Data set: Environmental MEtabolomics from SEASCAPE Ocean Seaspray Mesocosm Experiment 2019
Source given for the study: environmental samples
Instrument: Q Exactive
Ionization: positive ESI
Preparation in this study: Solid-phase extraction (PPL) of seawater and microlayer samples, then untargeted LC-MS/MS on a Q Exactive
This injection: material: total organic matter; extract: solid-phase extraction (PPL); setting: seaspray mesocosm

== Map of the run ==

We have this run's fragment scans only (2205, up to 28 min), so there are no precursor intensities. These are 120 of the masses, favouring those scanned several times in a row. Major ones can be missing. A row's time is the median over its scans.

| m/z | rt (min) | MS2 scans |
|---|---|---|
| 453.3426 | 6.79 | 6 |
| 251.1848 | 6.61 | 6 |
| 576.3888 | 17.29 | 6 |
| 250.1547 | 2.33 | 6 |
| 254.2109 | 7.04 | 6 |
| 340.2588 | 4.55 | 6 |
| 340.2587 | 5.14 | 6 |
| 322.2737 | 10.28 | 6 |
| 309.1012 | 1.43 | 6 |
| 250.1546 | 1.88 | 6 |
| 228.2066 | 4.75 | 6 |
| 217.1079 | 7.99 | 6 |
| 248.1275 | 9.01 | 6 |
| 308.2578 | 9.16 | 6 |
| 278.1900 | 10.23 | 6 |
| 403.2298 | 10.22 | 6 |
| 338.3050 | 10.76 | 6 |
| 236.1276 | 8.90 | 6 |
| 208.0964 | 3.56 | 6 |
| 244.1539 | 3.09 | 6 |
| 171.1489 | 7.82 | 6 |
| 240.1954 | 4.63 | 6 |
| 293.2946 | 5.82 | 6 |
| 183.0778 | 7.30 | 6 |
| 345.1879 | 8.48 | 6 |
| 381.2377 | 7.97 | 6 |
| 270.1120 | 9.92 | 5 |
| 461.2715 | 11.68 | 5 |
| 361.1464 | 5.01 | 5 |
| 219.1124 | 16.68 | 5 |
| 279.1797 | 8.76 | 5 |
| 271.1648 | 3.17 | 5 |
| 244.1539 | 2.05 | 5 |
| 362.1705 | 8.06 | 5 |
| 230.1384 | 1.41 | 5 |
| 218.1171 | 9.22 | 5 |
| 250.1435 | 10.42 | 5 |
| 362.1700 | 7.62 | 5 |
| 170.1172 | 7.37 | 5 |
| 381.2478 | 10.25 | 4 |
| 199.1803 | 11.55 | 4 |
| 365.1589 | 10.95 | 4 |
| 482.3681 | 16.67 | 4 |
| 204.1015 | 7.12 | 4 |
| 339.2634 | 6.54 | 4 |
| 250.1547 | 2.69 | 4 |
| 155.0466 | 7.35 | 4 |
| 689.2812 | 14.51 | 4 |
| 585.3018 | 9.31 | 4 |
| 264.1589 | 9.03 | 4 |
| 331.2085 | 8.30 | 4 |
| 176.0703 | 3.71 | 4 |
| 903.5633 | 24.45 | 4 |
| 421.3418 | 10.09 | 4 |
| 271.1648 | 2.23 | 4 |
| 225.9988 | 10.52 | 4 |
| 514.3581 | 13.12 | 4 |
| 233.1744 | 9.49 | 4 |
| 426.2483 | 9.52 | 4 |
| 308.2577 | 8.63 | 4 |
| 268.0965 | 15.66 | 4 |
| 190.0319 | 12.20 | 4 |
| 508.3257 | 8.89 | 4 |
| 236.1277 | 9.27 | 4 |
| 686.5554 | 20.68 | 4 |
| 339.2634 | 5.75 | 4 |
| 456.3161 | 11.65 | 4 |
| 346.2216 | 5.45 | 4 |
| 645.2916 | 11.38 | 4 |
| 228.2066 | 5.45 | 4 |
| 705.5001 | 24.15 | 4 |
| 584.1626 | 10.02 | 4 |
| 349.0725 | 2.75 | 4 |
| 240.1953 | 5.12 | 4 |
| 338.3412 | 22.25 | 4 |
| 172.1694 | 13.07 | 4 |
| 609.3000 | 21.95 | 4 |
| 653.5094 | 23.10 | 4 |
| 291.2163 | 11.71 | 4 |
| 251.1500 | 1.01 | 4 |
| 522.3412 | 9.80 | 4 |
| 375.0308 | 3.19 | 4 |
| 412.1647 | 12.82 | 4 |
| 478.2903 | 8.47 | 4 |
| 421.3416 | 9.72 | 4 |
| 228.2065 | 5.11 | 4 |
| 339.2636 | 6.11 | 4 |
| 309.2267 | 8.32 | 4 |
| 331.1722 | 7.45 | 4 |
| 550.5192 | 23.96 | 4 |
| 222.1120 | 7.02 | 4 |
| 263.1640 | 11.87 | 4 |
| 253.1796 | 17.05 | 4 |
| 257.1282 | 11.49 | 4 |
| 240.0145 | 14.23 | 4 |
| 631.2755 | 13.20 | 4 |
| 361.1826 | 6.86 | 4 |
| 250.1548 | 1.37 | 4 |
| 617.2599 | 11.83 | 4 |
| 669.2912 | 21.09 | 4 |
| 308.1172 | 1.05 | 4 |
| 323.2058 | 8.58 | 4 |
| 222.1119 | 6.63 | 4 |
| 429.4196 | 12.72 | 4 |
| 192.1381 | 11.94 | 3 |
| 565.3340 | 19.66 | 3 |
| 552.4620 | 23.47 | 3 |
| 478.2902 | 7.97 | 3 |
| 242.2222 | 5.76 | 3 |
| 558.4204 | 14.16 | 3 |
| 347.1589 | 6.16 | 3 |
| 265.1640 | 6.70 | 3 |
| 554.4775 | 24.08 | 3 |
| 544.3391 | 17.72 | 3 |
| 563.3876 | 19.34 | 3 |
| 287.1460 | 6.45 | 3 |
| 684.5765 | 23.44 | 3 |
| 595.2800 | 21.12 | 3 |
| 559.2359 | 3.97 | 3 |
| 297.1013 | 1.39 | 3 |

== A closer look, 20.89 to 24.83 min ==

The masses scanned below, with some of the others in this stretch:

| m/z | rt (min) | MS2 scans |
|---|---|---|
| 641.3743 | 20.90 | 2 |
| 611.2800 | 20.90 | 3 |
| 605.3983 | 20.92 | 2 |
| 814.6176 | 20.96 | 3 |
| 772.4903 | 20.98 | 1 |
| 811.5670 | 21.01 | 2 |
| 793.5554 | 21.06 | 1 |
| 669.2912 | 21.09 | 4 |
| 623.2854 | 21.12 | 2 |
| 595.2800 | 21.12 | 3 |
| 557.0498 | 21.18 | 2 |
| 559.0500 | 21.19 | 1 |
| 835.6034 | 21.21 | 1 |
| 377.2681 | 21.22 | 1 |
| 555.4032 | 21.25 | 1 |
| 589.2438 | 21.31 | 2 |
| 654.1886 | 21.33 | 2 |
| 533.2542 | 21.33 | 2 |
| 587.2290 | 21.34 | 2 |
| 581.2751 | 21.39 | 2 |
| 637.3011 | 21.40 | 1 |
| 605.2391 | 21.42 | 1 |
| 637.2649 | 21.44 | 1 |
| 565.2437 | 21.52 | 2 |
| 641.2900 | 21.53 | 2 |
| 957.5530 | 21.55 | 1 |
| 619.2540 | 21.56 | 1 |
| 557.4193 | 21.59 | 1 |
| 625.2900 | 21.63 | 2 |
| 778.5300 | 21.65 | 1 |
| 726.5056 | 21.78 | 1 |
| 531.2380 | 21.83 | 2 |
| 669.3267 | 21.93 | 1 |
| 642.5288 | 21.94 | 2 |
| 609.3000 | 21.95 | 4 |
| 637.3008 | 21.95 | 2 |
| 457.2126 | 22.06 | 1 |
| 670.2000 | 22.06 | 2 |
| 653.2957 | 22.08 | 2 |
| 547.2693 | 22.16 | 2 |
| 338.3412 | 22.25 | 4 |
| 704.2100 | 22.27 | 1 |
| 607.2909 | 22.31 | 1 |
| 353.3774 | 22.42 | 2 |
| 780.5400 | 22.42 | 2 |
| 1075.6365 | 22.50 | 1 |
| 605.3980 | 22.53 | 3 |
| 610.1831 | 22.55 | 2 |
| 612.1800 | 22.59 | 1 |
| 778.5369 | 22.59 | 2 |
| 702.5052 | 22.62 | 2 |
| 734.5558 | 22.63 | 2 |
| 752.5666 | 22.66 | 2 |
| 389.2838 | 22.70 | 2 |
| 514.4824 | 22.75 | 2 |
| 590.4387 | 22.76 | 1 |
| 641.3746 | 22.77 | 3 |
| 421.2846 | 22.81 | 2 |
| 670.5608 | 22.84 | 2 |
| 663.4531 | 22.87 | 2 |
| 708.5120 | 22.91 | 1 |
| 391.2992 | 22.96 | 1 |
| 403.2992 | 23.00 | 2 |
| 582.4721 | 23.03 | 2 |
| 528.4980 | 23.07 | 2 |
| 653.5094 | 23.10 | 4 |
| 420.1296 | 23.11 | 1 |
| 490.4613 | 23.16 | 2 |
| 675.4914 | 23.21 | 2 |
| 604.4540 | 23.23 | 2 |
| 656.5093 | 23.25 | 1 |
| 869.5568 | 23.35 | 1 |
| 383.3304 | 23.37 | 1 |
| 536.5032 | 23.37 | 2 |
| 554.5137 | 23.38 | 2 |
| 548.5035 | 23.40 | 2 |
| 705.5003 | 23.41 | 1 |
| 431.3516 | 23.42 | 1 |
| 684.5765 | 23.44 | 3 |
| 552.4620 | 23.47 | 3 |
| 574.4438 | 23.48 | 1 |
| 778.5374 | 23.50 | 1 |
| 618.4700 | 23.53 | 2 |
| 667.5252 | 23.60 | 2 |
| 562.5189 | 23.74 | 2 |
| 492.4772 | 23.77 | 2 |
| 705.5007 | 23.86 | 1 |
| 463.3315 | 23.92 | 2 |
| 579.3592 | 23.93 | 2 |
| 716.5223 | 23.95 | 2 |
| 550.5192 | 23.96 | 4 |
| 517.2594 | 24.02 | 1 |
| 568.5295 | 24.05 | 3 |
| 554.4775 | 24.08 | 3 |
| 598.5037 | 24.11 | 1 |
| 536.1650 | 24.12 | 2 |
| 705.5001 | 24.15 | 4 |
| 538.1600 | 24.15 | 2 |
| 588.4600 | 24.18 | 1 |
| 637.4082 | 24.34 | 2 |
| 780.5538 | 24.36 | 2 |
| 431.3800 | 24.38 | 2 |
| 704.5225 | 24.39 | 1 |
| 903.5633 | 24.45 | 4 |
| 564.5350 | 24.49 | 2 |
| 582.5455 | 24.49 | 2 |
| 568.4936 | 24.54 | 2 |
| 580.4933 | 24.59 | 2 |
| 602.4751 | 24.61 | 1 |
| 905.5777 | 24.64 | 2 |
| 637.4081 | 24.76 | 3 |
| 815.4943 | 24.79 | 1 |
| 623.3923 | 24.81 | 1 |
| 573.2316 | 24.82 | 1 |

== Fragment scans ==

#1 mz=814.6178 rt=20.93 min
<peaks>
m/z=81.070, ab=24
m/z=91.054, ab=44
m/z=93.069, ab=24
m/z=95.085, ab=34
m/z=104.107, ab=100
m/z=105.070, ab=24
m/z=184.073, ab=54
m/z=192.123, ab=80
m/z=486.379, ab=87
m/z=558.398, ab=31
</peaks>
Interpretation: Low-mass fragments fit 105.070 C8H9+, 104.107 C5H14NO+, 95.085 C7H11+, 93.069 C7H9+, 91.054 C7H7+, 81.070 C6H9+. Formula: undetermined. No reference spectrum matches.

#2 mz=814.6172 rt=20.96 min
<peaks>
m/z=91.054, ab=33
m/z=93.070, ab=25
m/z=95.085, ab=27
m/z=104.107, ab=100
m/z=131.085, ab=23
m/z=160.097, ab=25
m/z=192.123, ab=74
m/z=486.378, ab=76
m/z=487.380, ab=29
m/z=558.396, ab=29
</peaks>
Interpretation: Low-mass fragments fit 160.097 C7H14NO3+, 131.085 C10H11+, 104.107 C5H14NO+, 95.085 C7H11+, 93.070 C7H9+, 91.054 C7H7+. Formula: undetermined. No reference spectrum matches.

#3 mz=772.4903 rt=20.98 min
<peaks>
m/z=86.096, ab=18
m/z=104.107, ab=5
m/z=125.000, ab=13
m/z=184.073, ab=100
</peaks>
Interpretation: Tentatively the lipid PC 36:9 (C44H70NO8P, [M+H]+). (p = 0.57).
Fragment ions: 184.073: C5H15NO4P+ | 125.000: C2H6O4P+ | 104.107: C5H14NO+ | 86.096: C5H12N+

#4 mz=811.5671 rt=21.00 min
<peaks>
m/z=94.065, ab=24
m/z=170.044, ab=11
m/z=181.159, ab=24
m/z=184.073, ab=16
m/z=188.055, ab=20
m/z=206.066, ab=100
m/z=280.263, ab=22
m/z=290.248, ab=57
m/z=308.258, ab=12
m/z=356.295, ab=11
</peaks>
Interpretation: Low-mass fragments fit 170.044 C7H8NO4+, 94.065 C6H8N+. Formula: undetermined. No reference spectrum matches.

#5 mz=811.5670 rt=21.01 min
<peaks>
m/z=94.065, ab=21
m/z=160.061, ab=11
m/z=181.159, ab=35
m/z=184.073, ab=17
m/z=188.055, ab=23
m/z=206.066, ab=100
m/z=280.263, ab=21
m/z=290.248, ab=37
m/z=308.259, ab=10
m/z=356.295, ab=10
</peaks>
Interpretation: Low-mass fragments fit 160.061 C6H10NO4+, 94.065 C6H8N+. Formula: undetermined. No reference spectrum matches.

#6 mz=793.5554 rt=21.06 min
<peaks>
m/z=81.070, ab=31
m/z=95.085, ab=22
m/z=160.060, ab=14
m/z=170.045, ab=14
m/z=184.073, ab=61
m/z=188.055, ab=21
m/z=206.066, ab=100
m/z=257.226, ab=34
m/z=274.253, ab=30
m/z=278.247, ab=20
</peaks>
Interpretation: Low-mass fragments fit 170.045 C7H8NO4+, 160.060 C6H10NO4+, 95.085 C7H11+, 81.070 C6H9+. Formula: undetermined. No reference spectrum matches.

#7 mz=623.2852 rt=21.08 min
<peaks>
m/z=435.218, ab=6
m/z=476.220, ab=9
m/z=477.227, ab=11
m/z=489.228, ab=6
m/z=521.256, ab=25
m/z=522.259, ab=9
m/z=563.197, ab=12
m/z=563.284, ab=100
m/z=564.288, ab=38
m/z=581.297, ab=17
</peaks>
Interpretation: Tentative composition C36H39N4O6+. This scan alone may not settle the call.

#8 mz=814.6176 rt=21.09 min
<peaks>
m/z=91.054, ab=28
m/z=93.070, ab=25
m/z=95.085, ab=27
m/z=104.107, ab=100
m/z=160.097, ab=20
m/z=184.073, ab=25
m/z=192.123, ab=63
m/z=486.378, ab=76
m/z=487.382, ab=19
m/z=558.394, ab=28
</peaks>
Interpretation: Low-mass fragments fit 160.097 C7H14NO3+, 104.107 C5H14NO+, 95.085 C7H11+, 93.070 C7H9+, 91.054 C7H7+. Formula: undetermined. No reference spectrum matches.

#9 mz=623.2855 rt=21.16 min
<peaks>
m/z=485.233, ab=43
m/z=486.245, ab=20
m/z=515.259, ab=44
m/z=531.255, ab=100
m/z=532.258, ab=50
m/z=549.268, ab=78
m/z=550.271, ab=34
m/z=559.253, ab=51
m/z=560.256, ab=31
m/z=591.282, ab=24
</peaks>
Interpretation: Tentative composition C36H39N4O6+.

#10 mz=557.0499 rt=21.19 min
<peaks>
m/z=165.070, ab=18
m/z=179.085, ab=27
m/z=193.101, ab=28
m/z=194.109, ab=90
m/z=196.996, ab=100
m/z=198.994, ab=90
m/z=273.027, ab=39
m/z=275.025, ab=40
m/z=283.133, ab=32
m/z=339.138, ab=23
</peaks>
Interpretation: Formula: undetermined. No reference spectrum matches.

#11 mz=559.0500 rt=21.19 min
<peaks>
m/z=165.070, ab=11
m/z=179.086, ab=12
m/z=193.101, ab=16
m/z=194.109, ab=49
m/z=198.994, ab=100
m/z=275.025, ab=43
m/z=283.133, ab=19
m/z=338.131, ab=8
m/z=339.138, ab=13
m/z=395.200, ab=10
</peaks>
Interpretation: Formula: undetermined. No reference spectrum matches.

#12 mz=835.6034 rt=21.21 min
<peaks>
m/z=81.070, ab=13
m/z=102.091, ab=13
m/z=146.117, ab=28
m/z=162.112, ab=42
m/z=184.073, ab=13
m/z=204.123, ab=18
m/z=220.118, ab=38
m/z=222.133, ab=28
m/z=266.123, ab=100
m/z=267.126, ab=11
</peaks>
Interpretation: Low-mass fragments fit 162.112 C7H16NO3+, 146.117 C7H16NO2+, 102.091 C5H12NO+, 81.070 C6H9+. Formula: undetermined. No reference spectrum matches.

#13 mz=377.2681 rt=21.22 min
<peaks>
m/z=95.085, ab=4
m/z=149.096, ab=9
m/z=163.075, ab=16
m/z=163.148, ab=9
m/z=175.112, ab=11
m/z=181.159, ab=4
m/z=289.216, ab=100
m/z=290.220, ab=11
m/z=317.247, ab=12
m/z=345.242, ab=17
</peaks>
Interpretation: Ion C23H37O4+, likely [M+H]+ of C23H36O4; structure open. (p = 0.84).
Fragment ions: 345.242: C22H33O3+ (loss of CH4O) | 317.247: C21H33O2+ (loss of C2H4O2) | 289.216: C19H29O2+ (loss of C4H8O2) | 175.112: C12H15O+ | 163.148: C12H19+ | 163.075: C10H11O2+ | 149.096: C10H13O+ | 95.085: C7H11+

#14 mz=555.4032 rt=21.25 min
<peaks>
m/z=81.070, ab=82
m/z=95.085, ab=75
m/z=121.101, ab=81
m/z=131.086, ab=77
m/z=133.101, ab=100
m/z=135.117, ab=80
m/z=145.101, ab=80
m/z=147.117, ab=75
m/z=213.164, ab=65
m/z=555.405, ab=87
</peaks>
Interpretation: Ion formula C35H55O5+; adduct and structure open. (p = 0.98).
Fragment ions: 555.405: C35H55O5+ precursor | 213.164: C16H21+ | 147.117: C11H15+ | 145.101: C11H13+ | 135.117: C10H15+ | 133.101: C10H13+ | 131.086: C10H11+ | 121.101: C9H13+ | 95.085: C7H11+ | 81.070: C6H9+

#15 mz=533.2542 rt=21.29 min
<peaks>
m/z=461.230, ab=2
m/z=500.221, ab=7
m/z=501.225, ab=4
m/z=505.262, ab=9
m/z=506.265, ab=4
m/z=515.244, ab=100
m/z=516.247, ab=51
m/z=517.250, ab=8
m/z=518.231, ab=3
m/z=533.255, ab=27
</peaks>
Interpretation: Tentative composition C33H33N4O3+. (p = 0.60).
Fragment ions: 533.255: C33H33N4O3+ precursor | 515.244: C33H31N4O2+ (loss of H2O)

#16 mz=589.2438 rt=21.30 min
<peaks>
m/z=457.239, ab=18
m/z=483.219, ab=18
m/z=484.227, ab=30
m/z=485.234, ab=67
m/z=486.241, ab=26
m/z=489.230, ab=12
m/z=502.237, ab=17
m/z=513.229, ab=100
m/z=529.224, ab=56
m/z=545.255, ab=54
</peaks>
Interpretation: Precursor loses CO2 to 545.255, C2H4O2 to 529.224. Formula candidates: C22H41N2O16+, score 0.65; C35H33N4O5+, score 0.08. If C22H41N2O16+: peaks explained: 545.255 C21H41N2O14+, 529.224 C20H37N2O14+, 513.229 C20H37N2O13+, 489.230 C18H37N2O13+, 485.234 C19H37N2O12+, 483.219 C19H35N2O12+, 457.239 C18H37N2O11+. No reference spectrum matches.

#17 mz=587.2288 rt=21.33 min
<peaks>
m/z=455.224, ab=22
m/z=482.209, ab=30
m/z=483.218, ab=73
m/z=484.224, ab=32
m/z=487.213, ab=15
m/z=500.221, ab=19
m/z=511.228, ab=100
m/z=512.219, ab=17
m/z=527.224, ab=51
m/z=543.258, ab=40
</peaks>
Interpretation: Tentative composition C35H31N4O5+. This scan alone may not settle the call.

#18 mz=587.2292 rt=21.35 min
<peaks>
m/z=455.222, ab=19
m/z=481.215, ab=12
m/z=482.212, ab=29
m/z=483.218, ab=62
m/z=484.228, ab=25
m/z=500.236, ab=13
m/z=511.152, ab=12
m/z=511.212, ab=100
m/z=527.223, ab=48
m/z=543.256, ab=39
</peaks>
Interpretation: Tentative composition C35H31N4O5+. (p = 0.51).
Fragment ions: 511.212: C33H27N4O2+ (loss of C2H4O3) | 482.212: C34H28NO2+ | 481.215: C33H27N3O+•

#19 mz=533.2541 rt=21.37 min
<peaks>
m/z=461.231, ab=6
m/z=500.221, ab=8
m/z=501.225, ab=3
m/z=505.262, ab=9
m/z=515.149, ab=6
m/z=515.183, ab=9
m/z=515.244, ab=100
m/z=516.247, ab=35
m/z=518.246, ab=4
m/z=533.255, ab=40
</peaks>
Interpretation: Tentative composition C33H33N4O3+. (p = 0.50).
Ranked candidates for C33H32N4O3 [M+H]+: C=CC1=C(C)C2=NC1=CC1=NC(=CC3=C(C)C4=C(O)C5(O)C(=O)CCC6C(=C5C4=N3)NC(=C2)C6C)C(CC)=C1C: 0.12 | C=CC1=C(C)C2=NC1=CC1=NC(=CC3=NC4=C5C6=NC(=C2)C(C)C6CCCC5(O)OC(=O)C4=C3C)C(CC)=C1C (in silico): 0.03 | none of these: 0.85
Fragment ions: 533.255: C33H33N4O3+ precursor | 515.244: C33H31N4O2+ (loss of H2O)

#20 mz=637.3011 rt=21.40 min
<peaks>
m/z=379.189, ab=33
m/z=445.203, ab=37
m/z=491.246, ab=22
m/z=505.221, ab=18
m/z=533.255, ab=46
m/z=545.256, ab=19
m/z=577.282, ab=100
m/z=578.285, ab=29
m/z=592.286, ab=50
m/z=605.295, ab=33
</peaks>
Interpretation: Ion formula C37H41N4O6+; adduct and structure open. This scan alone may not settle the call.

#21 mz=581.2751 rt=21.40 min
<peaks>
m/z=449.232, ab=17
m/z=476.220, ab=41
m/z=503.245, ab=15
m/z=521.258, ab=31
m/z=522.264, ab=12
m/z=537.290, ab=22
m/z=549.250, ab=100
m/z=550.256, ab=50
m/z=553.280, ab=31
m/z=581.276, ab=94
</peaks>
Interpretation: Ion C34H37N4O5+, likely [M+H]+ of C34H36N4O5; structure open. (p = 0.76). Likely class: Tetrapyrroles and derivatives.
Fragment ions: 581.276: C34H37N4O5+ precursor | 553.280: C33H37N4O4+ (loss of CO) | 550.256: C33H34N4O4+• | 549.250: C33H33N4O4+ (loss of CH4O) | 503.245: C32H31N4O2+ (loss of C2H6O3)

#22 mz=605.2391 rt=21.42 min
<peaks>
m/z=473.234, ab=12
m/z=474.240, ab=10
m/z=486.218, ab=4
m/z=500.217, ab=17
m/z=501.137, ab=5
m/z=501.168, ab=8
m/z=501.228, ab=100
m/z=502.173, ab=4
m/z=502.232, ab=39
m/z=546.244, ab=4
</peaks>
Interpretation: Tentative composition C35H33N4O6+. (p = 0.54).
Ranked candidates for C35H32N4O6 [M+H]+: C=Cc1c(C)c2cc3nc(c4c5[nH]c(cc6nc(cc1[nH]2)C(C)=C6CC)c(C)c5C(=O)C4(O)C(=O)OC)C(C=CC(=O)O)=C3C: 0.42 | none of these: 0.58
Fragment ions: 501.228: C32H29N4O2+ | 501.168: C33H25O5+ | 500.217: C29H30N3O5+ | 474.240: C31H30N4O+• | 473.234: C31H29N4O+

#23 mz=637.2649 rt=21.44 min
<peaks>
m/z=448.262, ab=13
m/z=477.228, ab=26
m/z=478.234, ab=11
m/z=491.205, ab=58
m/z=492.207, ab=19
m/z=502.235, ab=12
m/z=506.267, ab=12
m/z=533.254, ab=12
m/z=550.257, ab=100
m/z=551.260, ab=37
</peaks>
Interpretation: Formula candidates: C36H37N4O7+, score 0.21. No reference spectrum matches.

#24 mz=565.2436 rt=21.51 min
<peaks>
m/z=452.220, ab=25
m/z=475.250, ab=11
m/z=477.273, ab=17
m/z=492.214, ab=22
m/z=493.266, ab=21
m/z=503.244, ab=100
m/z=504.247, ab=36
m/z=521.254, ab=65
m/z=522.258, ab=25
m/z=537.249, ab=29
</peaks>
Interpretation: Precursor loses CO to 537.249, CO2 to 521.254. Formula: undetermined. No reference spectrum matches.

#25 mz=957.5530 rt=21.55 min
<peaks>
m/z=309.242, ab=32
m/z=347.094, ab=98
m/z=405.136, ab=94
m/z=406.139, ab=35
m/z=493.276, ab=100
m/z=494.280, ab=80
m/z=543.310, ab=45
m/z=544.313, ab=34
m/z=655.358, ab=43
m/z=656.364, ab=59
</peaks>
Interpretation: Formula: undetermined. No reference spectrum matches.

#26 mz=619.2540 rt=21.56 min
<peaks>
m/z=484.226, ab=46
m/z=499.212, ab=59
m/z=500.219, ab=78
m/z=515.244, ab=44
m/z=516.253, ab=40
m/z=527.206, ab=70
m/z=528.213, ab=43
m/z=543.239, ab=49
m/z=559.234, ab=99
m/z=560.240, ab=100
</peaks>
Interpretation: Precursor loses C2H4O2 to 559.234. Formula candidates: C36H35N4O6+, score 0.24. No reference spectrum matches.

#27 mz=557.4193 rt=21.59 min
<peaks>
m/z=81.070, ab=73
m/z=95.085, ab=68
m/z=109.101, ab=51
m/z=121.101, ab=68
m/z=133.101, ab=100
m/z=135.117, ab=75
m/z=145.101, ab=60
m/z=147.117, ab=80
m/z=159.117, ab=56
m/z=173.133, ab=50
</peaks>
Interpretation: Ion formula C35H57O5+; adduct and structure open. (p = 0.98).
Fragment ions: 173.133: C13H17+ | 159.117: C12H15+ | 147.117: C11H15+ | 145.101: C11H13+ | 135.117: C10H15+ | 133.101: C10H13+ | 121.101: C9H13+ | 109.101: C8H13+ | 95.085: C7H11+ | 81.070: C6H9+

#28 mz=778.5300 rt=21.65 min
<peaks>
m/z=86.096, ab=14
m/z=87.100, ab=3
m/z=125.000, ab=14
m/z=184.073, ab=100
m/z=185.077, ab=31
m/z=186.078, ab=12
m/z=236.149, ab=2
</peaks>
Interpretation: Tentatively the lipid PC 36:7 (C44H74NO8P, [M+H]+). The selected precursor is its M+2 isotope peak. (p = 0.52)

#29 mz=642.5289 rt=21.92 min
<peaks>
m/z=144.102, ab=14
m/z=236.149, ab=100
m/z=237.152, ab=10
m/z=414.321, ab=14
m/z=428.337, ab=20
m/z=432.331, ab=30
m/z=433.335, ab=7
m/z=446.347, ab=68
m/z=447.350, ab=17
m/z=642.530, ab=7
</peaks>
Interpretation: Lipid: DGTS 27:0 (C37H71NO7, [M+H]+).
Fragment ions: 642.530: C37H72NO7+ precursor | 446.347: C24H48NO6+ | 432.331: C23H46NO6+ | 428.337: C24H46NO5+ | 414.321: C23H44NO5+ | 236.149: C10H22NO5+ | 144.102: C7H14NO2+

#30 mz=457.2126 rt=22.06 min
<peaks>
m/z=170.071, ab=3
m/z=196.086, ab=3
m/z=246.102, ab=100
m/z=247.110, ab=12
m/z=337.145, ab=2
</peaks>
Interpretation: [M+H]+ of C29H24N6; best candidate, uncertain: Sudan Black B, CC1(C)Nc2cccc3c(N=Nc4ccc(N=Nc5ccccc5)c5ccccc45)ccc(c23)N1. (p = 0.68).
Ranked candidates for C29H24N6 [M+H]+: Sudan Black B, CC1(C)Nc2cccc3c(N=Nc4ccc(N=Nc5ccccc5)c5ccccc45)ccc(c23)N1: 0.68 | CC1(C)Nc2cccc3ccc(N=Nc4ccc(N=Nc5ccccc5)c5ccccc45)c(c23)N1: 0.08 | none of these: 0.24
Fragment ions: 247.110: C16H13N3+• | 246.102: C16H12N3+

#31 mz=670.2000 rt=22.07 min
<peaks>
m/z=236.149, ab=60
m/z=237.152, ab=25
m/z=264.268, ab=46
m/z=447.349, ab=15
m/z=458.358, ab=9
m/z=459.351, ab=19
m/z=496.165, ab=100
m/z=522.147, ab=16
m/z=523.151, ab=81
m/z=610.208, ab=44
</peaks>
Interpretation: Formula candidates: C26H40NO17S+, score 0.78. If C26H40NO17S+: assigned ions: 522.147 C17H32NO15S+, 496.165 C19H30NO14+, 264.268 C18H34N+, 236.149 C10H22NO5+. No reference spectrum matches.

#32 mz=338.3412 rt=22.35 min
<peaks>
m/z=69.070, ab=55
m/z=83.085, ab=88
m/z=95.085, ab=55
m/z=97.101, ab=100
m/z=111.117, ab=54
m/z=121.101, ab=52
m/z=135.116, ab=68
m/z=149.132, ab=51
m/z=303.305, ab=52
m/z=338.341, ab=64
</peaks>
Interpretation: Lipid FA 22:1 amide (C22H43NO, [M+H]+), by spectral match. The chain is known only by its carbons and double bonds.
Fragment ions: 338.341: C22H44NO+ precursor | 303.305: C22H39+ (loss of H2O + NH3) | 149.132: C11H17+ | 135.116: C10H15+ | 121.101: C9H13+ | 111.117: C8H15+ | 97.101: C7H13+ | 95.085: C7H11+ | 83.085: C6H11+ | 69.070: C5H9+

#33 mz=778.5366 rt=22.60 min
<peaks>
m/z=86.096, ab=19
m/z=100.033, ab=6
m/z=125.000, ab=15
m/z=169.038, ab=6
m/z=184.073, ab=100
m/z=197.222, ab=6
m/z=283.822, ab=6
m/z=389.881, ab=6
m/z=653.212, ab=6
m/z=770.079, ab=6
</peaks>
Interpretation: PC 36:6, C44H76NO8P, [M+H]+; phosphatidylcholine by its class-specific fragments. Only the total of carbons and double bonds is known.
Fragment ions: 184.073: C5H15NO4P+ | 125.000: C2H6O4P+ | 86.096: C5H12N+

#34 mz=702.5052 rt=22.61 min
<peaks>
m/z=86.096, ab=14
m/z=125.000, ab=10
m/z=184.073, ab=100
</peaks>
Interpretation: Ion C38H73NO8P+, likely [M+H]+ of C38H72NO8P; structure open. (p = 1.00). Likely class: Glycerophospholipids.
Fragment ions: 184.073: C5H15NO4P+ | 125.000: C2H6O4P+ | 86.096: C5H12N+

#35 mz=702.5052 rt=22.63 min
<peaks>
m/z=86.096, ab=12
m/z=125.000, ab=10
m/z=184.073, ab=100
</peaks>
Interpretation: Fragments are those of a phosphatidylcholine. Mass fits PC 30:2, C38H72NO8P, as [M+H]+. Only the total of carbons and double bonds is known.
Fragment ions: 184.073: C5H15NO4P+ | 125.000: C2H6O4P+ | 86.096: C5H12N+

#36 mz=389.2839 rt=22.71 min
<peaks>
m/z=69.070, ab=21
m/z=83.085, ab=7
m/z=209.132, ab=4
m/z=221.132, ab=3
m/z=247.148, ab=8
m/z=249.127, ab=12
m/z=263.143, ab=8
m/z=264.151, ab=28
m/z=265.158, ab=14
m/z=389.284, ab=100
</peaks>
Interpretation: Formula only (level 4): ion C28H37O+; adduct uncertain.
Fragment ions: 389.284: C28H37O+ precursor | 265.158: C19H21O+ | 264.151: C19H20O+• | 263.143: C19H19O+ | 249.127: C18H17O+ | 247.148: C19H19+ | 221.132: C17H17+ | 209.132: C16H17+ | 83.085: C6H11+ | 69.070: C5H9+

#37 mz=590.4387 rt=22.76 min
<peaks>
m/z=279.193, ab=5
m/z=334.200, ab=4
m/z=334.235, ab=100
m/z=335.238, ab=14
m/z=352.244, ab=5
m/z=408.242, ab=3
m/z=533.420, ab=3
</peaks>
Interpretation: Ion C33H61NNaO6+, likely [M+Na]+ of C33H61NO6; structure open. Another ion of the same compound would help confirm this. (p = 0.91).
Fragment ions: 334.235: C18H33NNaO3+ | 279.193: C15H28NaO3+

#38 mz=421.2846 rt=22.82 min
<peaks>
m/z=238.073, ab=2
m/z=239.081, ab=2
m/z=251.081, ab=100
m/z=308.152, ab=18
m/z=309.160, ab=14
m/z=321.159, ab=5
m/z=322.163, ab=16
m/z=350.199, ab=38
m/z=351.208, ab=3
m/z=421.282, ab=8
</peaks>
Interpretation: Ion C27H37N2O2+, likely [M+H]+ of C27H36N2O2; structure open. (p = 0.99).
Ranked candidates for C27H36N2O2 [M+H]+: CCCCCCCCNc1ccc(NCCCCC)c2c1C(=O)c1ccccc1C2=O (in silico): 0.14 | 1-(2-ethylhexylamino)-4-(pentylamino)anthracene-9,10-dione, CCCCCNc1ccc(NCC(CC)CCCC)c2c1C(=O)c1ccccc1C2=O: 0.06 | CCCCC(CC)CNc1ccc(NCCC(C)C)c2c1C(=O)c1ccccc1C2=O: 0.04 | none of these: 0.76
Fragment ions: 421.282: C27H37N2O2+ precursor | 350.199: C22H26N2O2+• | 321.159: C20H21N2O2+ | 309.160: C19H21N2O2+ | 308.152: C19H20N2O2+• | 251.081: C15H11N2O2+

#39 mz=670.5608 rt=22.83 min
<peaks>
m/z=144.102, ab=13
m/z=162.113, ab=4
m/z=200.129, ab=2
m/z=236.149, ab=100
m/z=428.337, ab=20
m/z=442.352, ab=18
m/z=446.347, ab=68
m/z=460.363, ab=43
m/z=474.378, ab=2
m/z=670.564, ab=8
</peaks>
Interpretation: Lipid: DGTS 29:0 (C39H75NO7, [M+H]+). Only the total of carbons and double bonds is known.
Fragment ions: 670.564: C39H76NO7+ precursor | 460.363: C25H50NO6+ | 446.347: C24H48NO6+ | 442.352: C25H48NO5+ | 428.337: C24H46NO5+ | 236.149: C10H22NO5+ | 144.102: C7H14NO2+

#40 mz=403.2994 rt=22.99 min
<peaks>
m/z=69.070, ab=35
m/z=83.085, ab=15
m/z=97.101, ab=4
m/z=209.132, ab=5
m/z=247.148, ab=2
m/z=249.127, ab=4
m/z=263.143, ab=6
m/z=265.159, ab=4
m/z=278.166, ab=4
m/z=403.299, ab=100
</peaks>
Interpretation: Formula only (level 4): ion C29H39O+; adduct uncertain.
Fragment ions: 403.299: C29H39O+ precursor | 278.166: C20H22O+• | 265.159: C19H21O+ | 263.143: C19H19O+ | 249.127: C18H17O+ | 247.148: C19H19+ | 209.132: C16H17+ | 97.101: C7H13+ | 83.085: C6H11+ | 69.070: C5H9+

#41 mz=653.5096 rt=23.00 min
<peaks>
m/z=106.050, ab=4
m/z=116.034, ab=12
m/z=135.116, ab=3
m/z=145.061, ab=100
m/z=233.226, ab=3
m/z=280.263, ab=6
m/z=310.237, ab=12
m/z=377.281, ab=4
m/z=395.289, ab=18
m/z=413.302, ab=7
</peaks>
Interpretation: Ion C37H69N2O7+, likely [M+H]+ of C37H68N2O7; structure open. (p = 1.00). Likely class: Carboxylic acids and derivatives.
Ranked candidates for C37H68N2O7 [M+H]+: CC(C)CCCCCCCC=CCCC(=O)OC(CCCCCCCCCCCC(C)C)CC(=O)NCC(=O)NC(CO)C(=O)O: 0.46 | CCCCCC=CCCCCCCCC(=O)OC(CCCCCCCC)CCCCCCCC(=O)NCC(=O)NC(CO)C(=O)O: 0.09 | none of these: 0.45
Fragment ions: 413.302: C22H41N2O5+ | 395.289: C22H39N2O4+ | 310.237: C18H32NO3+ | 280.263: C18H34NO+ | 145.061: C5H9N2O3+ | 116.034: C4H6NO3+ | 106.050: C3H8NO3+

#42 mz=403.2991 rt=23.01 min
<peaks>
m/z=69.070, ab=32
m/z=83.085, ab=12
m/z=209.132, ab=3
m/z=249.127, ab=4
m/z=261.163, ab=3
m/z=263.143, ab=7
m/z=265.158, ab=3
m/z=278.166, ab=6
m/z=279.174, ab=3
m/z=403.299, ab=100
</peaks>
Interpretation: The ion is best explained as C29H39O+.
Fragment ions: 403.299: C29H39O+ precursor | 279.174: C20H23O+ | 278.166: C20H22O+• | 265.158: C19H21O+ | 263.143: C19H19O+ | 261.163: C20H21+ | 249.127: C18H17O+ | 209.132: C16H17+ | 83.085: C6H11+ | 69.070: C5H9+

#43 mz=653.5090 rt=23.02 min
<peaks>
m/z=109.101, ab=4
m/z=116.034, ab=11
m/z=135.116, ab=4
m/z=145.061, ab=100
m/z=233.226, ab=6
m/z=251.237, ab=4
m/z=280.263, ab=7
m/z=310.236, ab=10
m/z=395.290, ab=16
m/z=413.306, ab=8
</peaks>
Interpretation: Ion C37H69N2O7+, likely [M+H]+ of C37H68N2O7; structure open. (p = 0.97).
Ranked candidates for C37H68N2O7 [M+H]+: CC(C)CCCCCCCC=CCCC(=O)OC(CCCCCCCCCCCC(C)C)CC(=O)NCC(=O)NC(CO)C(=O)O: 0.46 | CCCCCC=CCCCCCCCC(=O)OC(CCCCCCCC)CCCCCCCC(=O)NCC(=O)NC(CO)C(=O)O: 0.09 | none of these: 0.45
Fragment ions: 395.290: C22H39N2O4+ | 310.236: C18H32NO3+ | 280.263: C18H34NO+ | 251.237: C17H31O+ | 233.226: C17H29+ | 145.061: C5H9N2O3+ | 135.116: C10H15+ | 116.034: C4H6NO3+

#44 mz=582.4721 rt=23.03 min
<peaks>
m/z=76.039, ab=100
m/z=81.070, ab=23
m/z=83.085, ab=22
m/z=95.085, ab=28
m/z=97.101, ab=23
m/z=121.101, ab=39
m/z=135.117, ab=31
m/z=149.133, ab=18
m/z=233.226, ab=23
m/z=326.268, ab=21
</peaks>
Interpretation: Ion formula C34H64NO6+; adduct and structure open. (p = 0.99).
Fragment ions: 326.268: C19H36NO3+ | 233.226: C17H29+ | 149.133: C11H17+ | 135.117: C10H15+ | 121.101: C9H13+ | 97.101: C7H13+ | 95.085: C7H11+ | 83.085: C6H11+ | 81.070: C6H9+ | 76.039: C2H6NO2+

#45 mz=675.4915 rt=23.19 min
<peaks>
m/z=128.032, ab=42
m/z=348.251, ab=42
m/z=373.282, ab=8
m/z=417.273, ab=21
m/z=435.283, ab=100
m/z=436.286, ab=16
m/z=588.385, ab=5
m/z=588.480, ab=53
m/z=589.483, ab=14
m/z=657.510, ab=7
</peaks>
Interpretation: Ion C37H68N2NaO7+, likely [M+Na]+ of C37H68N2O7; structure open. (p = 0.90).
Ranked candidates for C37H68N2O7 [M+Na]+: CC(C)CCCCCCCC=CCCC(=O)OC(CCCCCCCCCCCC(C)C)CC(=O)NCC(=O)NC(CO)C(=O)O: 0.45 | CCCCCC=CCCCCCCCC(=O)OC(CCCCCCCC)CCCCCCCC(=O)NCC(=O)NC(CO)C(=O)O: 0.10 | CCCCCC=CCCCCCCCC(=O)OC(CCCCCCC)CCCCCCCCC(=O)NCC(=O)NC(CO)C(=O)O (in silico): 0.03 | none of these: 0.42
Fragment ions: 588.385: C32H55NNaO7+ (loss of C5H13N) | 435.283: C22H40N2NaO5+ | 417.273: C22H38N2NaO4+ | 373.282: C21H38N2NaO2+ | 348.251: C19H35NNaO3+ | 128.032: C3H7NNaO3+

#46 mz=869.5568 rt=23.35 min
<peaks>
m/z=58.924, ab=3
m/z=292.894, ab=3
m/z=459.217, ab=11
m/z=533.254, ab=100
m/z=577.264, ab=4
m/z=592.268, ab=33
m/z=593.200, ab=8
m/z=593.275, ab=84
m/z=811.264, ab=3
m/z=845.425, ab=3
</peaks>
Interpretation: Tentative composition C55H73N4O5+. (p = 0.51).
Ranked candidates for C55H72N4O5 [M+H]+: C=Cc1c(C)c2cc3nc(c4c5[nH]c(cc6nc(cc1[nH]2)C(C)=C6CC)c(C)c5C(=O)C4C(=O)OC)C(CCC(=O)OCC=C(C)CCC=C(C)CCCC(C)CCCC(C)C)C3C (in silico): 0.13 | none of these: 0.87
Fragment ions: 593.275: C35H37N4O5+ | 592.268: C35H36N4O5+• | 533.254: C33H33N4O3+

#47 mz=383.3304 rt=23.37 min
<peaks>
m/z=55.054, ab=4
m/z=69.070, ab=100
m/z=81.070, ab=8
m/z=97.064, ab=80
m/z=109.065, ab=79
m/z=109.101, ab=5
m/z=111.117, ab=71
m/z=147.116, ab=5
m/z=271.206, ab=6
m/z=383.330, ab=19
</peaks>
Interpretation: Ion C27H43O+, likely [M+H]+ of C27H42O; structure open. (p = 0.98).
Ranked candidates for C27H42O [M+H]+: CC(C)CC=CC(C)C1CCC2C3CCC4=CC(=O)CCC4(C)C3CCC12C: 0.26 | CCC(C)C=CC(C)C1CCC2C3CCC4=CC(=O)CCC4(C)C3CCC12C: 0.18 | none of these: 0.56
Fragment ions: 383.330: C27H43O+ precursor | 271.206: C19H27O+ | 147.116: C11H15+ | 111.117: C8H15+ | 109.101: C8H13+ | 109.065: C7H9O+ | 97.064: C6H9O+ | 81.070: C6H9+ | 69.070: C5H9+ | 55.054: C4H7+

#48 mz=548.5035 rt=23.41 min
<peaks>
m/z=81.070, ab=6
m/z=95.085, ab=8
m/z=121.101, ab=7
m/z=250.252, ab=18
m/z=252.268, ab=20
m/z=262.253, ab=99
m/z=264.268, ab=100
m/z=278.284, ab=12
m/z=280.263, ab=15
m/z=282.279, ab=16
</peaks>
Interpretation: [M+H]+ of Cer 35:3;O2, C35H65NO3 (rule-based lipid annotation). Sum composition; the individual chains are not resolved.
Fragment ions: 282.279: C18H36NO+ | 280.263: C18H34NO+ | 278.284: C19H36N+ | 264.268: C18H34N+ | 262.253: C18H32N+ | 252.268: C17H34N+ | 250.252: C17H32N+ | 121.101: C9H13+ | 95.085: C7H11+ | 81.070: C6H9+

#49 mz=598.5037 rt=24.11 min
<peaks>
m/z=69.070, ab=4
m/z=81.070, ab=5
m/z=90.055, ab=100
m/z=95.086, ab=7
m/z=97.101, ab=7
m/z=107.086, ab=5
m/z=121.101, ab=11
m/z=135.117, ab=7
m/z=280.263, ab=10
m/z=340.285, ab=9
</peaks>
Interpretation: Ion C35H68NO6+, likely [M+H]+ of C35H67NO6; structure open. (p = 0.79).
Fragment ions: 340.285: C20H38NO3+ | 280.263: C18H34NO+ | 135.117: C10H15+ | 121.101: C9H13+ | 107.086: C8H11+ | 97.101: C7H13+ | 95.086: C7H11+ | 90.055: C3H8NO2+ | 81.070: C6H9+

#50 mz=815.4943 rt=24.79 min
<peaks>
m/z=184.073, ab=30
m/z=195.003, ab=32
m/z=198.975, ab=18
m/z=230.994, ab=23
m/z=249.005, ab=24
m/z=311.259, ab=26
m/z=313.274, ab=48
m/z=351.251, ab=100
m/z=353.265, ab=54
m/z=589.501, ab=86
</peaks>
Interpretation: Formula: undetermined. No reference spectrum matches.

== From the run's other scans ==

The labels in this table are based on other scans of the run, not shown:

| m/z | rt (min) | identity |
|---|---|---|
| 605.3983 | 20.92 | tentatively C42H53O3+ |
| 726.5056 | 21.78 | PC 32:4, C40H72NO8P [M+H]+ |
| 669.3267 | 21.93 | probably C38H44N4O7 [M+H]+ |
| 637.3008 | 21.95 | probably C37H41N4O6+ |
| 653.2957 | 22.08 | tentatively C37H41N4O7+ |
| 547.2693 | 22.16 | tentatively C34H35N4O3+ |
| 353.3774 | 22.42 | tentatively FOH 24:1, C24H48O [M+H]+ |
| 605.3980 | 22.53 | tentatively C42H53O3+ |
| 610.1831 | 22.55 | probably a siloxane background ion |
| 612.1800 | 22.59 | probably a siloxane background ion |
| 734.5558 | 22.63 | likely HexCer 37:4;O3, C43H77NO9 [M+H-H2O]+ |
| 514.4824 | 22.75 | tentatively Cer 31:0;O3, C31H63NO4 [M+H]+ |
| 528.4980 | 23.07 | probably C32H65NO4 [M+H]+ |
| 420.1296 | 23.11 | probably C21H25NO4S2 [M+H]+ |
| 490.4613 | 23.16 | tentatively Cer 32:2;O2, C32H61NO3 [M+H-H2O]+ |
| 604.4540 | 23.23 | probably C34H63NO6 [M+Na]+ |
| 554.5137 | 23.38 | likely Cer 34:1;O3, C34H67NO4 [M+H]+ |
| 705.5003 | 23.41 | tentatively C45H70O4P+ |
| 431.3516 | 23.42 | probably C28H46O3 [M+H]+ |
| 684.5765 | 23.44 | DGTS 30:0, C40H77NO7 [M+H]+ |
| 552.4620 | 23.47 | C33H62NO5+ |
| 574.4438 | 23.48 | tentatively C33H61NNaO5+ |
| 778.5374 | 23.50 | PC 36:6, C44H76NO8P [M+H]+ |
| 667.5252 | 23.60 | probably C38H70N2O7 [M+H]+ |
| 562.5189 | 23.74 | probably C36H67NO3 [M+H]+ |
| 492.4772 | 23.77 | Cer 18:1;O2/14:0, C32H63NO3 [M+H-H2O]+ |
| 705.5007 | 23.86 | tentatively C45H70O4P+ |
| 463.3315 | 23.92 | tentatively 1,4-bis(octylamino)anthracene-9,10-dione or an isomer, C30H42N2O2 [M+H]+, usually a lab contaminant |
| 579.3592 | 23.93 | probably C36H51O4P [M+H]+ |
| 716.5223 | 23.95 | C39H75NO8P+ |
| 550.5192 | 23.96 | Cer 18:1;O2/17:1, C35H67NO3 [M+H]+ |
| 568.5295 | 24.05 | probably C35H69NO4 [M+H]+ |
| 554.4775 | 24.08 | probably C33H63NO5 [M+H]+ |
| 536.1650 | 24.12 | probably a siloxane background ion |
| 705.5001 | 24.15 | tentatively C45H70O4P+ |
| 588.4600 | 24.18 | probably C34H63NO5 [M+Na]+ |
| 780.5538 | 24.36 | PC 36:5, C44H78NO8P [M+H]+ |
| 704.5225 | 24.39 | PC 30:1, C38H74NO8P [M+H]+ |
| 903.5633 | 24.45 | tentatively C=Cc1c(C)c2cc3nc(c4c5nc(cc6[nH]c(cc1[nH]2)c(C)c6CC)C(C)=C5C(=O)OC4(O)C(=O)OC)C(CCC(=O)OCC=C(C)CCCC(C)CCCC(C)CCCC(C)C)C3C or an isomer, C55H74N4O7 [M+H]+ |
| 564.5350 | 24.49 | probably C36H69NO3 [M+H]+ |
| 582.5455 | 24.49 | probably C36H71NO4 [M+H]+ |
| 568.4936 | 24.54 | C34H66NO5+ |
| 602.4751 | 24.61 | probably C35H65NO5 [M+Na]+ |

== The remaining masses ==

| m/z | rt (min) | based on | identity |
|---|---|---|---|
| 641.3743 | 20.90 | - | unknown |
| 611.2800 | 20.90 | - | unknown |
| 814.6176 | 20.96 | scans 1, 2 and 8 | unknown |
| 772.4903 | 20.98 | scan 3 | tentatively PC 36:9, C44H70NO8P [M+H]+ |
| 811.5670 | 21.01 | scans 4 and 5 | unknown |
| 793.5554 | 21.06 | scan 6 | unknown |
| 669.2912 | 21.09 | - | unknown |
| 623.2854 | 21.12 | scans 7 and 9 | tentatively C36H39N4O6+ |
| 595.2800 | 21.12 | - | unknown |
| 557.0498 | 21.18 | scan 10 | unknown |
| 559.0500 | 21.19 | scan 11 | unknown |
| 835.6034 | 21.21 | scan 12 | unknown |
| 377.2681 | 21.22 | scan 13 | probably C23H36O4 [M+H]+ |
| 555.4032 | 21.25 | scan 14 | C35H55O5+ |
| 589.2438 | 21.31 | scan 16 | unknown |
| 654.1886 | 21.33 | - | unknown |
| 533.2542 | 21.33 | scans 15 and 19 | tentatively C33H33N4O3+ |
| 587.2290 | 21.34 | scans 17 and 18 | tentatively C35H31N4O5+ |
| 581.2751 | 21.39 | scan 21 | probably C34H36N4O5 [M+H]+ |
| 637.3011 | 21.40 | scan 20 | probably C37H41N4O6+ |
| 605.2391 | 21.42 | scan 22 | tentatively C35H33N4O6+ |
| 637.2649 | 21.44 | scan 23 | unknown |
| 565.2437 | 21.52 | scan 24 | unknown |
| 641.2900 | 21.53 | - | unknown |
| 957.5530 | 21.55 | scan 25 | unknown |
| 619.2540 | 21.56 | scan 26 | unknown |
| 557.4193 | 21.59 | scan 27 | C35H57O5+ |
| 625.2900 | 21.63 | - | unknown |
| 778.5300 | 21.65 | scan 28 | perhaps an isotope peak of C44H75NO8P+ |
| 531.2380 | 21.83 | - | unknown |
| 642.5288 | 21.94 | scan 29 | DGTS 27:0, C37H71NO7 [M+H]+ |
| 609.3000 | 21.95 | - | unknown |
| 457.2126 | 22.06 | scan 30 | tentatively Sudan Black B, C29H24N6 [M+H]+, usually a lab contaminant |
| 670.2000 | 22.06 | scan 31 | unknown |
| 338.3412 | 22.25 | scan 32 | putatively FA 22:1 amide, C22H43NO [M+H]+, usually a lab contaminant |
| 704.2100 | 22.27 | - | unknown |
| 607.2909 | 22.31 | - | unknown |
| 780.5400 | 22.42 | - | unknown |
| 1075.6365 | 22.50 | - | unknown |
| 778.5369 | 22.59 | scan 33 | PC 36:6, C44H76NO8P [M+H]+ |
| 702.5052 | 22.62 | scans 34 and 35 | PC 30:2, C38H72NO8P [M+H]+ |
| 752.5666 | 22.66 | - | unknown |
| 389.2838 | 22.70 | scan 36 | C28H37O+ |
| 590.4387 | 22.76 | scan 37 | probably C33H61NO6 [M+Na]+ |
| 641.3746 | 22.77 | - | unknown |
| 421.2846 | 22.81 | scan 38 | probably C27H36N2O2 [M+H]+ |
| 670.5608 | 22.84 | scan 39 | DGTS 29:0, C39H75NO7 [M+H]+ |
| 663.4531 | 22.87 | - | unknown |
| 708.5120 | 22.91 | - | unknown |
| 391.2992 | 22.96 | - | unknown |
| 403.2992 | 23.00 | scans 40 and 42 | C29H39O+ |
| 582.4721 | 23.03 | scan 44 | C34H64NO6+ |
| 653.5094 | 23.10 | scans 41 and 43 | probably C37H68N2O7 [M+H]+ |
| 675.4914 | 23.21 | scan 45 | probably C37H68N2O7 [M+Na]+ |
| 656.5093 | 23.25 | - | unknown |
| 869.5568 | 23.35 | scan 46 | tentatively C55H73N4O5+ |
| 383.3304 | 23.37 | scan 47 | probably C27H42O [M+H]+ |
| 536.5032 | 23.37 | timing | probably [M+H-H2O]+ of the molecule that gives 554.5137 (likely Cer 34:1;O3) |
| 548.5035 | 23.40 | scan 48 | Cer 35:3;O2, C35H65NO3 [M+H]+ |
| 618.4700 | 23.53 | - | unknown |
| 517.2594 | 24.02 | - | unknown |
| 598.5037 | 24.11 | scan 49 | probably C35H67NO6 [M+H]+ |
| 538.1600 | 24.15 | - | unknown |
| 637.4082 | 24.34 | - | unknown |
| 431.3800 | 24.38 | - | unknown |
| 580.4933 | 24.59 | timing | probably [M+H]+ of the molecule that gives 602.4751 (C35H65NO5) |
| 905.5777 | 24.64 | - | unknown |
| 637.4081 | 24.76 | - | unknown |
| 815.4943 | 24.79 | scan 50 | unknown |
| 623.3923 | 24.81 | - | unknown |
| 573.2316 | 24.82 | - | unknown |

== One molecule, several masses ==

- At 23.38 min, 2 masses probably come from one molecule, likely Cer 34:1;O3 (C34H67NO4): 554.5137 [M+H]+ and 536.5032 [M+H-H2O]+.
- At 24.61 min, 2 masses probably come from one molecule, C35H65NO5: 602.4751 [M+Na]+ and 580.4933 [M+H]+.